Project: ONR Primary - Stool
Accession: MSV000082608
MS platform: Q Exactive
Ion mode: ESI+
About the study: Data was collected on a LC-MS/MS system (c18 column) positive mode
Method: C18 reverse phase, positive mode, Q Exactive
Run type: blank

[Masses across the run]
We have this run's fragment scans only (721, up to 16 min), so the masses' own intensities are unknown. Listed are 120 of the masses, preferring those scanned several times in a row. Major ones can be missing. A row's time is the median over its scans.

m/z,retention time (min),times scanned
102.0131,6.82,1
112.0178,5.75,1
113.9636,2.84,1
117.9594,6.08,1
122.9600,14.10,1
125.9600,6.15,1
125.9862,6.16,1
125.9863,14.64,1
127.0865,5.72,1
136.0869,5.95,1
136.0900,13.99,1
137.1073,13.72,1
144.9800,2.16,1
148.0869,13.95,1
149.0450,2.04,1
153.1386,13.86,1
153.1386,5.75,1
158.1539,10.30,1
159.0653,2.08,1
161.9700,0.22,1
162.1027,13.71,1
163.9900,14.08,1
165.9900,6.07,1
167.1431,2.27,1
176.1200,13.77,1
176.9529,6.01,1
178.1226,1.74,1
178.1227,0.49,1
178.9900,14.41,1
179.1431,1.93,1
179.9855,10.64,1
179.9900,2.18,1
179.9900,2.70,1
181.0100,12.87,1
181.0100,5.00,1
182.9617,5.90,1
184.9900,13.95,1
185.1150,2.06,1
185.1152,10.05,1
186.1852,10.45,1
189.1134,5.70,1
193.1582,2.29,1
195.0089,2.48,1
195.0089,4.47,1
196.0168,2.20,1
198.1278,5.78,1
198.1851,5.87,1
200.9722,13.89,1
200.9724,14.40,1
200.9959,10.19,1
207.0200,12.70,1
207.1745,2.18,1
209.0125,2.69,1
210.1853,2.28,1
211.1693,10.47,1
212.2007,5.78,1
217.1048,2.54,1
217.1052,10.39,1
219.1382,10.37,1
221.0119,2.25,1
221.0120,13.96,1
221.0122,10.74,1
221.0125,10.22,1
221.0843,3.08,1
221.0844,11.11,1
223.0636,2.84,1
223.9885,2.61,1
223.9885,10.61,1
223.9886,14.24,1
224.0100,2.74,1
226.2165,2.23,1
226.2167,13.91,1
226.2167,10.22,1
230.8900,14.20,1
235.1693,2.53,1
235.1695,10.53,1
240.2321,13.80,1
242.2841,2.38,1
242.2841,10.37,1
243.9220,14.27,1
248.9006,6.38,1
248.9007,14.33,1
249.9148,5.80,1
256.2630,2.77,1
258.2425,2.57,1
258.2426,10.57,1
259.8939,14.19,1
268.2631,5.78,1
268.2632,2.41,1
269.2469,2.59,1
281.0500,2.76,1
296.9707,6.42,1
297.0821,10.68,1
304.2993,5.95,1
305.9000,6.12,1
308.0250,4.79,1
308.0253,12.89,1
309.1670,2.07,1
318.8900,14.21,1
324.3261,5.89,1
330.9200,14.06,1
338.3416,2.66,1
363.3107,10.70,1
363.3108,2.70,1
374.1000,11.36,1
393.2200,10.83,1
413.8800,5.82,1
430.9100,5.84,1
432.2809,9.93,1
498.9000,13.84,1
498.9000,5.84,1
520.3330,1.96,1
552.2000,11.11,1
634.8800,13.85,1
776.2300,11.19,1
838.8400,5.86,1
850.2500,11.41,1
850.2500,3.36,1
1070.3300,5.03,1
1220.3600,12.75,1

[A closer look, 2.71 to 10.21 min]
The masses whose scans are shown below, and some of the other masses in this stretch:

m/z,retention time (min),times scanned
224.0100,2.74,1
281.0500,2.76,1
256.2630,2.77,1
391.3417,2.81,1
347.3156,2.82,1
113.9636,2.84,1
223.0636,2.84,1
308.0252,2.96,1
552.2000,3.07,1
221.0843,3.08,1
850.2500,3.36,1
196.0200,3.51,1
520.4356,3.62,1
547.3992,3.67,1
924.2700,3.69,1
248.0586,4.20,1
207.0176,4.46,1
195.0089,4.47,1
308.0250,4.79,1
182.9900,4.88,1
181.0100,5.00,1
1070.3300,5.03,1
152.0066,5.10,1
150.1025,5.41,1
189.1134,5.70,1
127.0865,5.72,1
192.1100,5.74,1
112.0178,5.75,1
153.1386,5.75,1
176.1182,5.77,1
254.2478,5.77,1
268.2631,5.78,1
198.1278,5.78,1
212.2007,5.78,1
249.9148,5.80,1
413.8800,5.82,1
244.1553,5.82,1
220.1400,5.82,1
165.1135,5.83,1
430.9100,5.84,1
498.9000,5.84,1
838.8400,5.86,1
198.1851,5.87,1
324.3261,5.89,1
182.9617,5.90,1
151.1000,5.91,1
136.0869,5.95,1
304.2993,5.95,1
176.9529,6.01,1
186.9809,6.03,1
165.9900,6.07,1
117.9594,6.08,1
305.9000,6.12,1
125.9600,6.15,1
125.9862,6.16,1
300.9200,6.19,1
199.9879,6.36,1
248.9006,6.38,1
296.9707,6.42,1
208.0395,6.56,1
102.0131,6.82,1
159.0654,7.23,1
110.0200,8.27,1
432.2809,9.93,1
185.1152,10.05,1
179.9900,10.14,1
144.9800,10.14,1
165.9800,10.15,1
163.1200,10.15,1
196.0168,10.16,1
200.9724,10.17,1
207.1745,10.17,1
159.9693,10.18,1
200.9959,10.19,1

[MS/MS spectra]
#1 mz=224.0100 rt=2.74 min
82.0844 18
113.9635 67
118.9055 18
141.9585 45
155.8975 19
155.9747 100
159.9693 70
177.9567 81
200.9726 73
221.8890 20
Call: Likely inorganic or metal-containing ion.

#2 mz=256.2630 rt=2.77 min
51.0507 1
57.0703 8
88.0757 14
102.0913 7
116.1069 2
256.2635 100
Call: [M+H]+ of C16H33NO; a weak lead is Palmitamide, CCCCCCCCCCCCCCCC(N)=O or something close to it.
Assigned peaks:
m/z 256.2635 precursor
m/z 116.1069 C6H14NO+
m/z 102.0913 C5H12NO+
m/z 88.0757 C4H10NO+
m/z 57.0703 C4H9+
Candidates for C16H33NO [M+H]+, with the chance of each:
Palmitamide, CCCCCCCCCCCCCCCC(N)=O (0.48)
4-Dodecylmorpholine, CCCCCCCCCCCCN1CCOCC1 (0.23)
4-(9,9-dimethyldecyl)morpholine, CC(C)(C)CCCCCCCCN1CCOCC1 (0.03)
not listed (0.26)

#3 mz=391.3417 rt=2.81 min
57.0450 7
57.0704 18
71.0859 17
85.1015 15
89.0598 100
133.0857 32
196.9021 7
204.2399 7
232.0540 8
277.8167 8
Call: [M+H]+ of C22H46O5; a weak lead is 2-[2-[2-(2-tetradecoxyethoxy)ethoxy]ethoxy]ethanol, CCCCCCCCCCCCCCOCCOCCOCCOCCO or something close to it. Likely class: Organooxygen compounds.
Assigned peaks:
m/z 85.1015 C6H13+
m/z 71.0859 C5H11+
m/z 57.0704 C4H9+
Candidates for C22H46O5 [M+H]+, with the chance of each:
2-[2-[2-(2-tetradecoxyethoxy)ethoxy]ethoxy]ethanol, CCCCCCCCCCCCCCOCCOCCOCCOCCO (0.39)
not listed (0.61)

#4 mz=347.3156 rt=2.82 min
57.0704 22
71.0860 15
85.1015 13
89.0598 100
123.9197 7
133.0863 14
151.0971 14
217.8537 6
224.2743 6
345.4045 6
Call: [M+H]+ of C20H42O4; a weak lead is 2-[2-(2-tetradecoxyethoxy)ethoxy]ethanol, CCCCCCCCCCCCCCOCCOCCOCCO or something close to it.
Assigned peaks:
m/z 151.0971 C6H15O4+
m/z 85.1015 C6H13+
m/z 71.0860 C5H11+
m/z 57.0704 C4H9+
Candidates for C20H42O4 [M+H]+, with the chance of each:
2-[2-(2-tetradecoxyethoxy)ethoxy]ethanol, CCCCCCCCCCCCCCOCCOCCOCCO (0.40)
not listed (0.60)

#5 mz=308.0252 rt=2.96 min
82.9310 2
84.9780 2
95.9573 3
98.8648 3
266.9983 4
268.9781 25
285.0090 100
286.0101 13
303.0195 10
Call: Likely siloxane background ion.

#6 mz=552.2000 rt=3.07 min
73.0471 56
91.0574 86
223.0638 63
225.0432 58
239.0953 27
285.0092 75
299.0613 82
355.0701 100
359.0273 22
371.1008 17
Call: Likely siloxane background ion.

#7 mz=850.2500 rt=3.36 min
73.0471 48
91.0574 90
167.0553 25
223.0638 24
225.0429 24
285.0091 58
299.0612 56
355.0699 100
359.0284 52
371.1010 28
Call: Likely siloxane background ion.

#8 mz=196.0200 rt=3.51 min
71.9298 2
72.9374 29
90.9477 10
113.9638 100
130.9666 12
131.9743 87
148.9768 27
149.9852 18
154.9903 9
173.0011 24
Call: Likely inorganic or metal-containing ion.

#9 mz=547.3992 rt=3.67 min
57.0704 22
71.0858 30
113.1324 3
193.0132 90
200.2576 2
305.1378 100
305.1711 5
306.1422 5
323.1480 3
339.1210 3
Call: Ion C33H55O6+, likely [M+H]+ of C33H54O6; structure open. Likely class: Benzene and substituted derivatives.
Assigned peaks:
m/z 305.1378 C17H21O5+
m/z 193.0132 C9H5O5+
m/z 71.0858 C5H11+
m/z 57.0704 C4H9+

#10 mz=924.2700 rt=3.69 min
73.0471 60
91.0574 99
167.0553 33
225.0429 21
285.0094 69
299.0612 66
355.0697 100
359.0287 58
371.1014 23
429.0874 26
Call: Likely siloxane background ion.

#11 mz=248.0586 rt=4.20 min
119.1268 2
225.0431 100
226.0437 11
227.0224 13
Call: Likely siloxane background ion.

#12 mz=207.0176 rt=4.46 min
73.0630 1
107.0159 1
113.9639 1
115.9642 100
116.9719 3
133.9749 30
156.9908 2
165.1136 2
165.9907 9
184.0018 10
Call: Likely inorganic or metal-containing ion. A better scan would help confirm this.

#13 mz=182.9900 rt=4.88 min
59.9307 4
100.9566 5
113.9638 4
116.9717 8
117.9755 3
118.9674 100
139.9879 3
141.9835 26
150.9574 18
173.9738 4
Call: Likely inorganic or metal-containing ion.

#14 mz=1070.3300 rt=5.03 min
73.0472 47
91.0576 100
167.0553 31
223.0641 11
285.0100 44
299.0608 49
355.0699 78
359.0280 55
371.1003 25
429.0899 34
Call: Likely siloxane background ion.

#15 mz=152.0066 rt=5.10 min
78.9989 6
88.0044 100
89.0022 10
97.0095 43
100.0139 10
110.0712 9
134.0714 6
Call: No confident match or formula.

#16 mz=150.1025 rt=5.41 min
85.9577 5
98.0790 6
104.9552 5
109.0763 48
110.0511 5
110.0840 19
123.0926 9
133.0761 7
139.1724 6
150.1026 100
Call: Ion formula C8H12N3+; adduct and structure open. A better scan would help confirm this.
Assigned peaks:
m/z 150.1026 precursor
m/z 133.0761 C8H9N2+
m/z 123.0926 C7H11N2+
m/z 109.0763 C6H9N2+

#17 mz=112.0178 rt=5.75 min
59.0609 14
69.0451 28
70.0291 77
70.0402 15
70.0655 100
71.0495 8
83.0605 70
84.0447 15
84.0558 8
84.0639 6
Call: Unassigned.

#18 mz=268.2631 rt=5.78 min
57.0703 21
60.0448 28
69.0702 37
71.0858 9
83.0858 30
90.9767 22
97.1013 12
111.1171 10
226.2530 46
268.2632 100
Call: Ion C17H34NO+, likely [M+H]+ of C17H33NO; structure open.
Assigned peaks:
m/z 268.2632 precursor
m/z 226.2530 C15H32N+
m/z 111.1171 C8H15+
m/z 97.1013 C7H13+
m/z 83.0858 C6H11+
m/z 71.0858 C5H11+
m/z 69.0702 C5H9+
m/z 60.0448 C2H6NO+
m/z 57.0703 C4H9+
Candidates for C17H33NO [M+H]+, with the chance of each:
N-[(E)-pentadec-2-enyl]acetamide, CCCCCCCCCCCCC=CCNC(C)=O (0.26)
not listed (0.74)

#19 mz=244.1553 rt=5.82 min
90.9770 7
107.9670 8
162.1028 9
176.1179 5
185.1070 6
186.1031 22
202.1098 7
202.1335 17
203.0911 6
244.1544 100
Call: Best ion formula, uncertain: C13H18N5+. This ion alone may not settle the call.
Assigned peaks:
m/z 244.1544 precursor
m/z 202.1335 C12H16N3+
m/z 186.1031 C11H12N3+
m/z 185.1070 C12H13N2+
m/z 176.1179 C10H14N3+
m/z 162.1028 C9H12N3+

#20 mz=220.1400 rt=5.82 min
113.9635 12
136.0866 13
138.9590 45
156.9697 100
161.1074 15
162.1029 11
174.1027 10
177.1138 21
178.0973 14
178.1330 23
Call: Unknown.

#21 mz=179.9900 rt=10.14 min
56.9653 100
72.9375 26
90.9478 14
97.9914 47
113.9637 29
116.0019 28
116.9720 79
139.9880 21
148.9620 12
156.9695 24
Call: Likely inorganic or metal-containing ion.

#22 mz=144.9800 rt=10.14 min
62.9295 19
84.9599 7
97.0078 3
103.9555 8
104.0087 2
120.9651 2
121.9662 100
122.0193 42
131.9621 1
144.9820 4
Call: Likely inorganic or metal-containing ion.

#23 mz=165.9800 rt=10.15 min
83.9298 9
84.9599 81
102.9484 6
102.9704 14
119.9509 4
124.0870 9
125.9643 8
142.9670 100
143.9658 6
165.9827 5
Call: Likely inorganic or metal-containing ion.

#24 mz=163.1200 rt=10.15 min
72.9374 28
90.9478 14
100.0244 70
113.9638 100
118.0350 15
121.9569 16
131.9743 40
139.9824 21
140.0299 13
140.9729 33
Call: Likely inorganic or metal-containing ion. A better scan would help confirm this.

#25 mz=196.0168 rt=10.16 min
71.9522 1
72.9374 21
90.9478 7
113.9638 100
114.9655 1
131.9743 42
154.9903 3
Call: Likely inorganic or metal-containing ion.

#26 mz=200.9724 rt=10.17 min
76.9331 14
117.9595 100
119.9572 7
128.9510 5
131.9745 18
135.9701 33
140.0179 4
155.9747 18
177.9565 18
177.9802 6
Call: Likely inorganic or metal-containing ion.

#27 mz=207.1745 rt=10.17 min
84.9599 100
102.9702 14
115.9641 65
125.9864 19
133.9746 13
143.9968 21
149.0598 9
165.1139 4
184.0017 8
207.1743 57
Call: Best ion formula, uncertain: C14H23O+. This spectrum alone may not be enough to confirm it. Some main peaks are unassigned, so the spectrum may be mixed.

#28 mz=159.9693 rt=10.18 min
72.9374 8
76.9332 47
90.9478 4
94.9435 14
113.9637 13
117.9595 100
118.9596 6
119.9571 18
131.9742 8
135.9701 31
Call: Likely inorganic or metal-containing ion.

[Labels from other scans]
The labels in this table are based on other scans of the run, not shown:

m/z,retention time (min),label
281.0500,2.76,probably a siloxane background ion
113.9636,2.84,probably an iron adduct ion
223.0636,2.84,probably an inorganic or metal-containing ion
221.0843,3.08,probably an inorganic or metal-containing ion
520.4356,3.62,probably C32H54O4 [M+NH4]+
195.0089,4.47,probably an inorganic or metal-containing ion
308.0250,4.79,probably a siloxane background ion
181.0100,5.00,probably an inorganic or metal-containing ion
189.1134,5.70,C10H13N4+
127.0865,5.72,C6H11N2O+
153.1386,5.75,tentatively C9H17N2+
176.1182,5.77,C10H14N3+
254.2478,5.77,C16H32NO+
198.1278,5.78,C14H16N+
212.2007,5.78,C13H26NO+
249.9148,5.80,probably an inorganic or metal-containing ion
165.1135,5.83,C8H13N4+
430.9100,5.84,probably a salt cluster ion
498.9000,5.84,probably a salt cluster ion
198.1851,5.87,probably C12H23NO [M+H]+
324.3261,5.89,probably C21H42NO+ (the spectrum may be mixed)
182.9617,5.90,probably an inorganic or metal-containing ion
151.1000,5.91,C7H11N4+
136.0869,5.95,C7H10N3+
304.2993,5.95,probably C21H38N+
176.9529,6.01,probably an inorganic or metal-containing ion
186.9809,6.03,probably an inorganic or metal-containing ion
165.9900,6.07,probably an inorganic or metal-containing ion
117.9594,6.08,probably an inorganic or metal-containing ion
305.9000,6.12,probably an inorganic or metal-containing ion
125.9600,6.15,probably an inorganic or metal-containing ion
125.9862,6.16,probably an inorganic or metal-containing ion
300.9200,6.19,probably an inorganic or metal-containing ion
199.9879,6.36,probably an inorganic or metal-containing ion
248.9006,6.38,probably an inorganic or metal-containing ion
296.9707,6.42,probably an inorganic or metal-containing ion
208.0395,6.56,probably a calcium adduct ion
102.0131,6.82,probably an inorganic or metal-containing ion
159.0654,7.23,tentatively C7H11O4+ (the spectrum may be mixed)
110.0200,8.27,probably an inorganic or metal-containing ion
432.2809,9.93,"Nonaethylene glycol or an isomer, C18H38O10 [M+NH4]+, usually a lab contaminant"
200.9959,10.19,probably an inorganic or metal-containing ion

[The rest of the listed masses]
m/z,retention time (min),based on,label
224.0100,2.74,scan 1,probably an inorganic or metal-containing ion
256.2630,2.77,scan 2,"tentatively Palmitamide or an isomer, C16H33NO [M+H]+, usually a lab contaminant"
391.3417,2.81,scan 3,"tentatively 2-[2-[2-(2-tetradecoxyethoxy)ethoxy]ethoxy]ethanol or an isomer, C22H46O5 [M+H]+, usually a lab contaminant"
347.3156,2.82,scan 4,"tentatively 2-[2-(2-tetradecoxyethoxy)ethoxy]ethanol or an isomer, C20H42O4 [M+H]+, usually a lab contaminant"
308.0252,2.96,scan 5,probably a siloxane background ion
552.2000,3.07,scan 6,probably a siloxane background ion
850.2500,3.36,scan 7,probably a siloxane background ion
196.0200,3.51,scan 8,probably an inorganic or metal-containing ion
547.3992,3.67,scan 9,probably C33H54O6 [M+H]+
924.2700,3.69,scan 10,probably a siloxane background ion
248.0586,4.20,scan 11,probably a siloxane background ion
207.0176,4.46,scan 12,probably an inorganic or metal-containing ion
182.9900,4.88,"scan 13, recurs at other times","probably an inorganic or metal-containing ion (perhaps background, or a peak's tail)"
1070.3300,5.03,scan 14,probably a siloxane background ion
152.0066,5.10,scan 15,unknown
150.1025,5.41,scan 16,probably C8H12N3+
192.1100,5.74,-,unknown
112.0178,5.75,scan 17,unknown
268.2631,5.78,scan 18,probably C17H33NO [M+H]+
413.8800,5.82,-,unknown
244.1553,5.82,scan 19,tentatively C13H18N5+
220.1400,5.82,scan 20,unknown
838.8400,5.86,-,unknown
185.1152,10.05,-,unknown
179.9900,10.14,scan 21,probably an inorganic or metal-containing ion
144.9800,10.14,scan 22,probably an inorganic or metal-containing ion
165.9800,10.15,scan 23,probably an inorganic or metal-containing ion
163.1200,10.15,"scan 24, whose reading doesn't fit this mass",unknown
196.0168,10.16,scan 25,probably an inorganic or metal-containing ion
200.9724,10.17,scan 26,probably an inorganic or metal-containing ion
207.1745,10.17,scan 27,tentatively C14H23O+ (the spectrum may be mixed)
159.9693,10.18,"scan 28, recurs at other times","probably an inorganic or metal-containing ion (perhaps background, or a peak's tail)"